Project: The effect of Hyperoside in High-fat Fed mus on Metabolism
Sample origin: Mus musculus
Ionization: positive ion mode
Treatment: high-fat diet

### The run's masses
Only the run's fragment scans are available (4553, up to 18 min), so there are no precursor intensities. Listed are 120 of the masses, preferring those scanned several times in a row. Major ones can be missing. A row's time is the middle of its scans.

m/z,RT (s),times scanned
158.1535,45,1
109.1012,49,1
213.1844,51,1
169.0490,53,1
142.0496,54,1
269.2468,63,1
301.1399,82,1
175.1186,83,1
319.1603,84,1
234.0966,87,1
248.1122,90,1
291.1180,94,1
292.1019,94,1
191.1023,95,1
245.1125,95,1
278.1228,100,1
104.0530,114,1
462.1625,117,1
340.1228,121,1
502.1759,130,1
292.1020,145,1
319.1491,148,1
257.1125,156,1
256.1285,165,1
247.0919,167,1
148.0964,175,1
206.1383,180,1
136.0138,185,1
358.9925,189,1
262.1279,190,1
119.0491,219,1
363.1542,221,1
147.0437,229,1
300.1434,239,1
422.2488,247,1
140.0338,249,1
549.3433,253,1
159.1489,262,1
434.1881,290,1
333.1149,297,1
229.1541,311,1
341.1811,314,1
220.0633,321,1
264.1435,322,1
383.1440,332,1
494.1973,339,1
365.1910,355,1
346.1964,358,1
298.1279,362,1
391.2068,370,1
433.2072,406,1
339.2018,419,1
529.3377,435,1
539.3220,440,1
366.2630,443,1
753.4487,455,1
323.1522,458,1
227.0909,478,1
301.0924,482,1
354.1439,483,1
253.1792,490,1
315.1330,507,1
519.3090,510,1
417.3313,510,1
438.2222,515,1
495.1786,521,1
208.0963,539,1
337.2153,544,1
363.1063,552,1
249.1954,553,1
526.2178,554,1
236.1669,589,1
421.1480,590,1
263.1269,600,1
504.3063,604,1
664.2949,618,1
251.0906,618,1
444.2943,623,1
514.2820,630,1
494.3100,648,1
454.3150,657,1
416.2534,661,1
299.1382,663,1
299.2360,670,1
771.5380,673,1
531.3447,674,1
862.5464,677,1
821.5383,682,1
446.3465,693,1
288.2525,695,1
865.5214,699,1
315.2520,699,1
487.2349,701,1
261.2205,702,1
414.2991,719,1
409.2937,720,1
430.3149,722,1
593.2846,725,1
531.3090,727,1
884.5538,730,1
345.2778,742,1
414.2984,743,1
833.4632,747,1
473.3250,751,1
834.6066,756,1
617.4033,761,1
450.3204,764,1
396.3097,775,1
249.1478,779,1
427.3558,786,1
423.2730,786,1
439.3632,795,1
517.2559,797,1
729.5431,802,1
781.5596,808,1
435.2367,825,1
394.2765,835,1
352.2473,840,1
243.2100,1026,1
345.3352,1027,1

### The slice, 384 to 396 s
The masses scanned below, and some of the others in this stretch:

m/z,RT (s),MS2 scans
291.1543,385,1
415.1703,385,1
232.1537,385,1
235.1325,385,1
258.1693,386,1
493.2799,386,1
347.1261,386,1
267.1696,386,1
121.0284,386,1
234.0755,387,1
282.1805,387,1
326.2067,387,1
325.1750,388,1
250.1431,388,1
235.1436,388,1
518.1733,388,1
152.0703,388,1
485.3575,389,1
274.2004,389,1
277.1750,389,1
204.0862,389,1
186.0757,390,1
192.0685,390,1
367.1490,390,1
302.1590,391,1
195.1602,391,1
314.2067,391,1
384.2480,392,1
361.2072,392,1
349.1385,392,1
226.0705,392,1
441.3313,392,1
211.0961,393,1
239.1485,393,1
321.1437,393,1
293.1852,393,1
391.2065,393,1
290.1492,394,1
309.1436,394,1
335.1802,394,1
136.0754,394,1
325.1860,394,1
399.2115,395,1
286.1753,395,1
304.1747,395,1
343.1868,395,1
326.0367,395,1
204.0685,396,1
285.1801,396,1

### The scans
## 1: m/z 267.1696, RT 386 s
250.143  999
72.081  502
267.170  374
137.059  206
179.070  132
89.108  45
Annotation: Peaks explained: 250.143 C14H20NO3+, 137.059 C8H9O2+, 72.081 C4H10N+. [M+H]+ of C14H22N2O3; a weak lead is COc1cc(CCC(=O)NCCCCN)ccc1O or something close to it. Likely class: Phenols.
Chance of each structure for C14H22N2O3 [M+H]+:
- COc1cc(CCC(=O)NCCCCN)ccc1O 45%
- none of these 55%

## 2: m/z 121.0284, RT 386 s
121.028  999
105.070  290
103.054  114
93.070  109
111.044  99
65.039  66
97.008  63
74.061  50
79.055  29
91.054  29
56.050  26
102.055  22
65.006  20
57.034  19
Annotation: Composition C7H5O2+; not identified further.

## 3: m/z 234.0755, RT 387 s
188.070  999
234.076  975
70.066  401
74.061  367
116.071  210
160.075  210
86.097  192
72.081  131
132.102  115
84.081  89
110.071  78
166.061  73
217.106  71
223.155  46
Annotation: Assigned product ions: 188.070 C11H10NO2+, 160.075 C10H10NO+, 70.066 C4H8N+. Ion C12H12NO4+, likely [M+H]+ of C12H11NO4; structure open.

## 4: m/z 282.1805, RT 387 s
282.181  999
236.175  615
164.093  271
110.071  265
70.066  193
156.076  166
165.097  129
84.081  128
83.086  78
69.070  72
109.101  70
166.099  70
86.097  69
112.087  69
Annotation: [M+H]+ of C14H23N3O3; probably 3-(1H-imidazol-5-yl)-2-(octanoylamino)propanoic acid, CCCCCCCC(=O)NC(Cc1cnc[nH]1)C(=O)O or a near isomer. Likely class: Carboxylic acids and derivatives.
Chance of each structure for C14H23N3O3 [M+H]+:
- 3-(1H-imidazol-5-yl)-2-(octanoylamino)propanoic acid, CCCCCCCC(=O)NC(Cc1cnc[nH]1)C(=O)O 39%
- His-C8:0, CCCCCCCC(=O)NC(Cc1ncc[nH]1)C(=O)O 30%
- CCCC(CCC)C(=O)NC(Cc1cnc[nH]1)C(=O)O 3%
- none of these 28%

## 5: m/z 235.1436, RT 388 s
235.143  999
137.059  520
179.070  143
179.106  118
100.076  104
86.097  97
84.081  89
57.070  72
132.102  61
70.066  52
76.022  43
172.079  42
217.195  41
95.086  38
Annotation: Tentative composition C13H19N2O2+.

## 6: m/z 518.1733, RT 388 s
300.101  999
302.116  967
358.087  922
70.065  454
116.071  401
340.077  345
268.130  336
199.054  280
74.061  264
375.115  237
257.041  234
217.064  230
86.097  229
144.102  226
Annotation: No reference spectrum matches. Candidate ion formulas, none certain: C28H28N3O5S+, score 0.20. By mass alone: 144.102 C7H14NO2+, 116.071 C5H10NO2+, 86.097 C5H12N+, 74.061 C3H8NO+, 70.065 C4H8N+. Often a marker: 86.097 (leucine or isoleucine immonium), 70.065 (proline immonium); isomers are possible.

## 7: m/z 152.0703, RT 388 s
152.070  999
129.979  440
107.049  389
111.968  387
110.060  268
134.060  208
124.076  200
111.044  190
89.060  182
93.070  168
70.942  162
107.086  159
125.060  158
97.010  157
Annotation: Tentative composition C8H10NO2+.

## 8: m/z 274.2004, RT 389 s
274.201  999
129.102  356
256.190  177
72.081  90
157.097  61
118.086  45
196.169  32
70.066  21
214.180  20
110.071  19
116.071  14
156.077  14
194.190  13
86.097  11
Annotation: Tentative composition C14H28NO4+.

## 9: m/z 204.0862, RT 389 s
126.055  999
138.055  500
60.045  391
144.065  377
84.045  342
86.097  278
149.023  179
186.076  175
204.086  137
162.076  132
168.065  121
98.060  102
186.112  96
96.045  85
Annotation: Fragment formulas: 138.055 C7H8NO2+, 126.055 C6H8NO2+, 60.045 C2H6NO+. [M+H-H2O]+ of C8H15NO6; probably N-acetylglucosamine, CC(=O)NC1C(O)OC(CO)C(O)C1O or a near isomer.
Chance of each structure for C8H15NO6 [M+H-H2O]+:
- N-acetylglucosamine, CC(=O)NC1C(O)OC(CO)C(O)C1O 22%
- N-Acetyl-D-Mannosamine, CC(=O)NC(C=O)C(O)C(O)C(O)CO 5%
- none of these 73%

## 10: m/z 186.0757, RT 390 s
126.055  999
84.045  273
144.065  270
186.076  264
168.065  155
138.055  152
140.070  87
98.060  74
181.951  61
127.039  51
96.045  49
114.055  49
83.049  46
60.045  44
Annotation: Assigned product ions: 144.065 C6H10NO3+, 126.055 C6H8NO2+, 84.045 C4H6NO+. Composition C8H12NO4+; not identified further.

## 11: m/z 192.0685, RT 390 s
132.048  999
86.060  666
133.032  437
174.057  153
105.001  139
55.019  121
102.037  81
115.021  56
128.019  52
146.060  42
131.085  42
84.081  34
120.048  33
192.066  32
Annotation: Likely 3-(2-acetamidoethylsulfanyl)propanoic acid, CC(=O)NCCSCCC(=O)O (C7H13NO3S, [M+H]+). Likely class: Carboxylic acids and derivatives.
Chance of each structure for C7H13NO3S [M+H]+:
- 3-(2-acetamidoethylsulfanyl)propanoic acid, CC(=O)NCCSCCC(=O)O 73%
- none of these 27%

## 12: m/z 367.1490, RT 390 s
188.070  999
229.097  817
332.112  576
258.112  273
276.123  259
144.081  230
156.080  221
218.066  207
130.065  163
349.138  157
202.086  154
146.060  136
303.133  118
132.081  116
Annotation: Peaks explained: 332.112 C17H18NO6+, 276.123 C15H18NO4+, 258.112 C15H16NO3+, 229.097 C13H13N2O2+, 188.070 C11H10NO2+, 144.081 C10H10N+. C17H22N2O7, [M+H]+: 1-beta-D-Glucopyranosyl-L-tryptophan or an isomer (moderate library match). NC(Cc1cn(C2OC(CO)C(O)C(O)C2O)c2ccccc12)C(=O)O

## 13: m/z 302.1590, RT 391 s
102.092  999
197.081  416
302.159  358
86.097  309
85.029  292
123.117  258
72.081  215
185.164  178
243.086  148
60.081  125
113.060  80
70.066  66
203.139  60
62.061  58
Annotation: Assigned product ions: 197.081 C10H13O4+, 102.092 C5H12NO+, 86.097 C5H12N+. Tentatively the lipid CAR 7:2;O2 (C14H23NO6, [M+H]+).

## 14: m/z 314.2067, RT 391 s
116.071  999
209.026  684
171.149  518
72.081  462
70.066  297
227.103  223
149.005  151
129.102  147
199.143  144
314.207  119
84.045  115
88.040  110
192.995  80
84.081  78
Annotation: [M+H]+ of C15H27N3O4; a weak lead is Val-Val-Pro, CC(C)C(N)C(=O)NC(C(=O)N1CCCC1C(=O)O)C(C)C or something close to it. Likely class: Carboxylic acids and derivatives.

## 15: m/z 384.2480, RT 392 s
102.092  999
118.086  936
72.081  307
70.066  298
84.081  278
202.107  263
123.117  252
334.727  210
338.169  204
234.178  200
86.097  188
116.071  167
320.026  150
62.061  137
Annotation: Tentative composition C19H34N3O5+.

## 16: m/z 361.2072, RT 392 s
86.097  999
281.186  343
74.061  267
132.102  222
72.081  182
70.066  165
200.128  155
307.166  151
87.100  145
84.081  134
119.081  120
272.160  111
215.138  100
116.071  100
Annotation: Ion C15H29N4O6+, likely [M+H]+ of C15H28N4O6; structure open.

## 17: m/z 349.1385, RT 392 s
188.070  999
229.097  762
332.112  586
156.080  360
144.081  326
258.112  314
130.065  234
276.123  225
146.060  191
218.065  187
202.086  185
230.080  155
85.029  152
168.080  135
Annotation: Elutes with scan 12, and the two masses fit one molecule, C17H22N2O7, as [M+H]+ there and [M+H-H2O]+ here. So this ion is probably C17H21N2O6+.

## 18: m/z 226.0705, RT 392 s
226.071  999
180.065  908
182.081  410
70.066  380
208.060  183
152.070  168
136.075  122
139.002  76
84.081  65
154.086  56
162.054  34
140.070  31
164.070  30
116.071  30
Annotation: Ion C10H12NO5+, likely [M+H]+ of C10H11NO5; structure open.

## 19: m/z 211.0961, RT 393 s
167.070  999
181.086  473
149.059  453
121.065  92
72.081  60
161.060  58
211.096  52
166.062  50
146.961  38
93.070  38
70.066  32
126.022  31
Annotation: Composition C11H15O4+; not identified further.

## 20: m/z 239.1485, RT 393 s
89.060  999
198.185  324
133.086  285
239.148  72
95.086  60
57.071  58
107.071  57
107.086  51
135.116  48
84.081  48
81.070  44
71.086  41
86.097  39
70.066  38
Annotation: Assigned ions: 133.086 C6H13O3+, 95.086 C7H11+, 89.060 C4H9O2+. [M+H]+ of C10H22O6; a weak lead is pentaethylene glycol, OCCOCCOCCOCCOCCO or something close to it. Likely class: Organooxygen compounds.
Chance of each structure for C10H22O6 [M+H]+:
- pentaethylene glycol, OCCOCCOCCOCCOCCO 45%
- none of these 55%

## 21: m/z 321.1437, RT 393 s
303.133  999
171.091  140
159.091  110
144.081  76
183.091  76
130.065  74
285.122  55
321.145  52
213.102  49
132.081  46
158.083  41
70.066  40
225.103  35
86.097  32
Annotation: Tentative composition C16H21N2O5+. This spectrum alone may not be enough to confirm it.
Chance of each structure for C16H20N2O5 [M+H]+:
- NC(Cc1cn(C2CC(O)C(CO)O2)c2ccccc12)C(=O)O (in silico) 12%
- none of these 88%

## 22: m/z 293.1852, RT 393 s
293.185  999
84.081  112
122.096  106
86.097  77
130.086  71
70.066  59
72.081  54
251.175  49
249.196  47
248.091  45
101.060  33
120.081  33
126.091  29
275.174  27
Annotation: Assigned ions: 122.096 C8H12N+, 86.097 C5H12N+, 84.081 C5H10N+. [M+H]+ of C16H24N2O3; best candidate, uncertain: CC(=O)NC(CCCCNCCc1ccccc1)C(=O)O.
Chance of each structure for C16H24N2O3 [M+H]+:
- CC(=O)NC(CCCCNCCc1ccccc1)C(=O)O 55%
- CC(=O)NCCCCCNC(Cc1ccccc1)C(=O)O (in silico) 7%
- none of these 38%

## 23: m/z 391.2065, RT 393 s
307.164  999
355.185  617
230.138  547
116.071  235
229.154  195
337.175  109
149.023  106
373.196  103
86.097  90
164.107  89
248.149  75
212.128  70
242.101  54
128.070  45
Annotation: Peaks explained: 355.185 C17H27N2O6+, 307.164 C16H23N2O4+. Ion C17H31N2O8+, likely [M+H]+ of C17H30N2O8; structure open.
Chance of each structure for C17H30N2O8 [M+H]+:
- CC(C)CC(NCC(=O)C(O)C(O)C(O)CO)C(=O)N1CCCC1C(=O)O (in silico) 15%
- none of these 85%

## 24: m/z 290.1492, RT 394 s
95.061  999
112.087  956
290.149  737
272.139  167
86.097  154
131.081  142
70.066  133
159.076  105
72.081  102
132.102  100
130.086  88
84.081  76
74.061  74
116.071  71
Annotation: Ion C15H20N3O3+, likely [M+H]+ of C15H19N3O3; structure open. Likely class: Phenols.
Chance of each structure for C15H19N3O3 [M+H]+:
- COc1cc(CCC(=O)NCCc2c[nH]cn2)ccc1O (in silico) 14%
- none of these 86%

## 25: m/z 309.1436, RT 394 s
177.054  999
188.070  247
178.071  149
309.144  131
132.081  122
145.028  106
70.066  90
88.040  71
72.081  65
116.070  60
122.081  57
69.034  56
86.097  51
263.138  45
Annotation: [M+H]+ of C15H20N2O5; best candidate, uncertain: O=C(O)C(Cc1c[nH]c2ccccc12)NCC(O)C(O)CO.
Chance of each structure for C15H20N2O5 [M+H]+:
- O=C(O)C(Cc1c[nH]c2ccccc12)NCC(O)C(O)CO 57%
- none of these 43%

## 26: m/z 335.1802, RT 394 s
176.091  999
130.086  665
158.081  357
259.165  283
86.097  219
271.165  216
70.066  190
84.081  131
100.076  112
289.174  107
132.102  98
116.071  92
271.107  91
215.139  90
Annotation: Ion C14H27N2O7+, likely [M+H]+ of C14H26N2O7; structure open. Likely class: Carboxylic acids and derivatives.

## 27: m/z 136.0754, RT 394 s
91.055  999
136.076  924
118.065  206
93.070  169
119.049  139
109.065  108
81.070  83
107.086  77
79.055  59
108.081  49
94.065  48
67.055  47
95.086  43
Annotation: Composition C8H10NO+; not identified further.

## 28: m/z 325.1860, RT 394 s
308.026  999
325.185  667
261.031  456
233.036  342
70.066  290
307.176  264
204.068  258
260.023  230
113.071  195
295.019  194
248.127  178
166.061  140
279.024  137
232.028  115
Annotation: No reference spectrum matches. No confident formula. Precursor loses H2O to 307.176. By mass alone: 113.071 C5H9N2O+.

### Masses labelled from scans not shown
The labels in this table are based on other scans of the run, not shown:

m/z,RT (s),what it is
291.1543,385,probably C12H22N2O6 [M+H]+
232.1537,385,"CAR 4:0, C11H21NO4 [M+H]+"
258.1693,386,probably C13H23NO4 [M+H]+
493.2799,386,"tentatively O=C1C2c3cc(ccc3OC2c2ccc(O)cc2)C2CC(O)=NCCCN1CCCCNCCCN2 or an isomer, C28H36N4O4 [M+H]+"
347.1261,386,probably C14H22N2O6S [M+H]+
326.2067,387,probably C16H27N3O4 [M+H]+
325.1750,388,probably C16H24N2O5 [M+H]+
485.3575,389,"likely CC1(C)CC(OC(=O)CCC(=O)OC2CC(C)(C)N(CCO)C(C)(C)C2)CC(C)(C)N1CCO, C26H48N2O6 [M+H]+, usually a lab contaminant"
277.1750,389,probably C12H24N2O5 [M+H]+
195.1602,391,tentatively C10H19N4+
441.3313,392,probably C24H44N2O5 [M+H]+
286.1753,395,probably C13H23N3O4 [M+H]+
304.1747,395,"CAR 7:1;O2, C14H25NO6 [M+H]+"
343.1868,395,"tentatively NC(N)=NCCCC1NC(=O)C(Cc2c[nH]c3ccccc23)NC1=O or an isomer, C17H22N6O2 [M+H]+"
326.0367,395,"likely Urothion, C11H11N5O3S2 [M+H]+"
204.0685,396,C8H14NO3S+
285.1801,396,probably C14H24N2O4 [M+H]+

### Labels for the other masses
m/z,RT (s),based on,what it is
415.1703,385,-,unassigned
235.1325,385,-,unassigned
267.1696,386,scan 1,"tentatively COc1cc(CCC(=O)NCCCCN)ccc1O or an isomer, C14H22N2O3 [M+H]+"
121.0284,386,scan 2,probably C7H5O2+
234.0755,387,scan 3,probably C12H11NO4 [M+H]+
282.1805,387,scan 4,"likely 3-(1H-imidazol-5-yl)-2-(octanoylamino)propanoic acid or an isomer, C14H23N3O3 [M+H]+"
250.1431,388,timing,probably [M+H-NH3]+ of the molecule that gives 267.1696 (tentatively COc1cc(CCC(=O)NCCCCN)ccc1O or an isomer)
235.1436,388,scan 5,tentatively C13H19N2O2+
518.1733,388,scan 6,unassigned
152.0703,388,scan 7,tentatively C8H10NO2+
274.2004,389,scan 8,tentatively C14H28NO4+
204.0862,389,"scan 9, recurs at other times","likely N-acetylglucosamine or an isomer, C8H15NO6 [M+H-H2O]+ (perhaps background, or a peak's tail)"
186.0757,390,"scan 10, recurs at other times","C8H12NO4+ (perhaps background, or a peak's tail)"
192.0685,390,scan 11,"likely 3-(2-acetamidoethylsulfanyl)propanoic acid, C7H13NO3S [M+H]+"
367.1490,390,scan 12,"tentatively 1-beta-D-Glucopyranosyl-L-tryptophan or an isomer, C17H22N2O7 [M+H]+"
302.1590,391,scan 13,"tentatively CAR 7:2;O2, C14H23NO6 [M+H]+"
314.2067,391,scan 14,"tentatively Val-Val-Pro or an isomer, C15H27N3O4 [M+H]+"
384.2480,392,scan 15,tentatively C19H34N3O5+
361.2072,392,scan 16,probably C15H28N4O6 [M+H]+
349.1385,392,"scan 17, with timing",probably [M+H-H2O]+ of the molecule that gives 367.1490 (tentatively 1-beta-D-Glucopyranosyl-L-tryptophan or an isomer)
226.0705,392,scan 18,probably C10H11NO5 [M+H]+
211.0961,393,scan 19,C11H15O4+
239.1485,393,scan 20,"tentatively pentaethylene glycol or an isomer, C10H22O6 [M+H]+, usually a lab contaminant"
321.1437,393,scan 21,tentatively C16H21N2O5+
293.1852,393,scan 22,"tentatively CC(=O)NC(CCCCNCCc1ccccc1)C(=O)O, C16H24N2O3 [M+H]+"
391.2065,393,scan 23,probably C17H30N2O8 [M+H]+
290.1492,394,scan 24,probably C15H19N3O3 [M+H]+
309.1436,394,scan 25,"tentatively O=C(O)C(Cc1c[nH]c2ccccc12)NCC(O)C(O)CO, C15H20N2O5 [M+H]+"
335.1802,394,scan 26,probably C14H26N2O7 [M+H]+
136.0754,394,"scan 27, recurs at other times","C8H10NO+ (perhaps background, or a peak's tail)"
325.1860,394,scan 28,unassigned
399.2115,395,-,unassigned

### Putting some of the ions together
- At 386 s, 2 masses probably come from one molecule, tentatively COc1cc(CCC(=O)NCCCCN)ccc1O or an isomer (C14H22N2O3): 267.1696 [M+H]+ and 250.1431 [M+H-NH3]+.
- At 390 s, 2 masses probably come from one molecule, tentatively 1-beta-D-Glucopyranosyl-L-tryptophan or an isomer (C17H22N2O7): 367.1490 [M+H]+ and 349.1385 [M+H-H2O]+.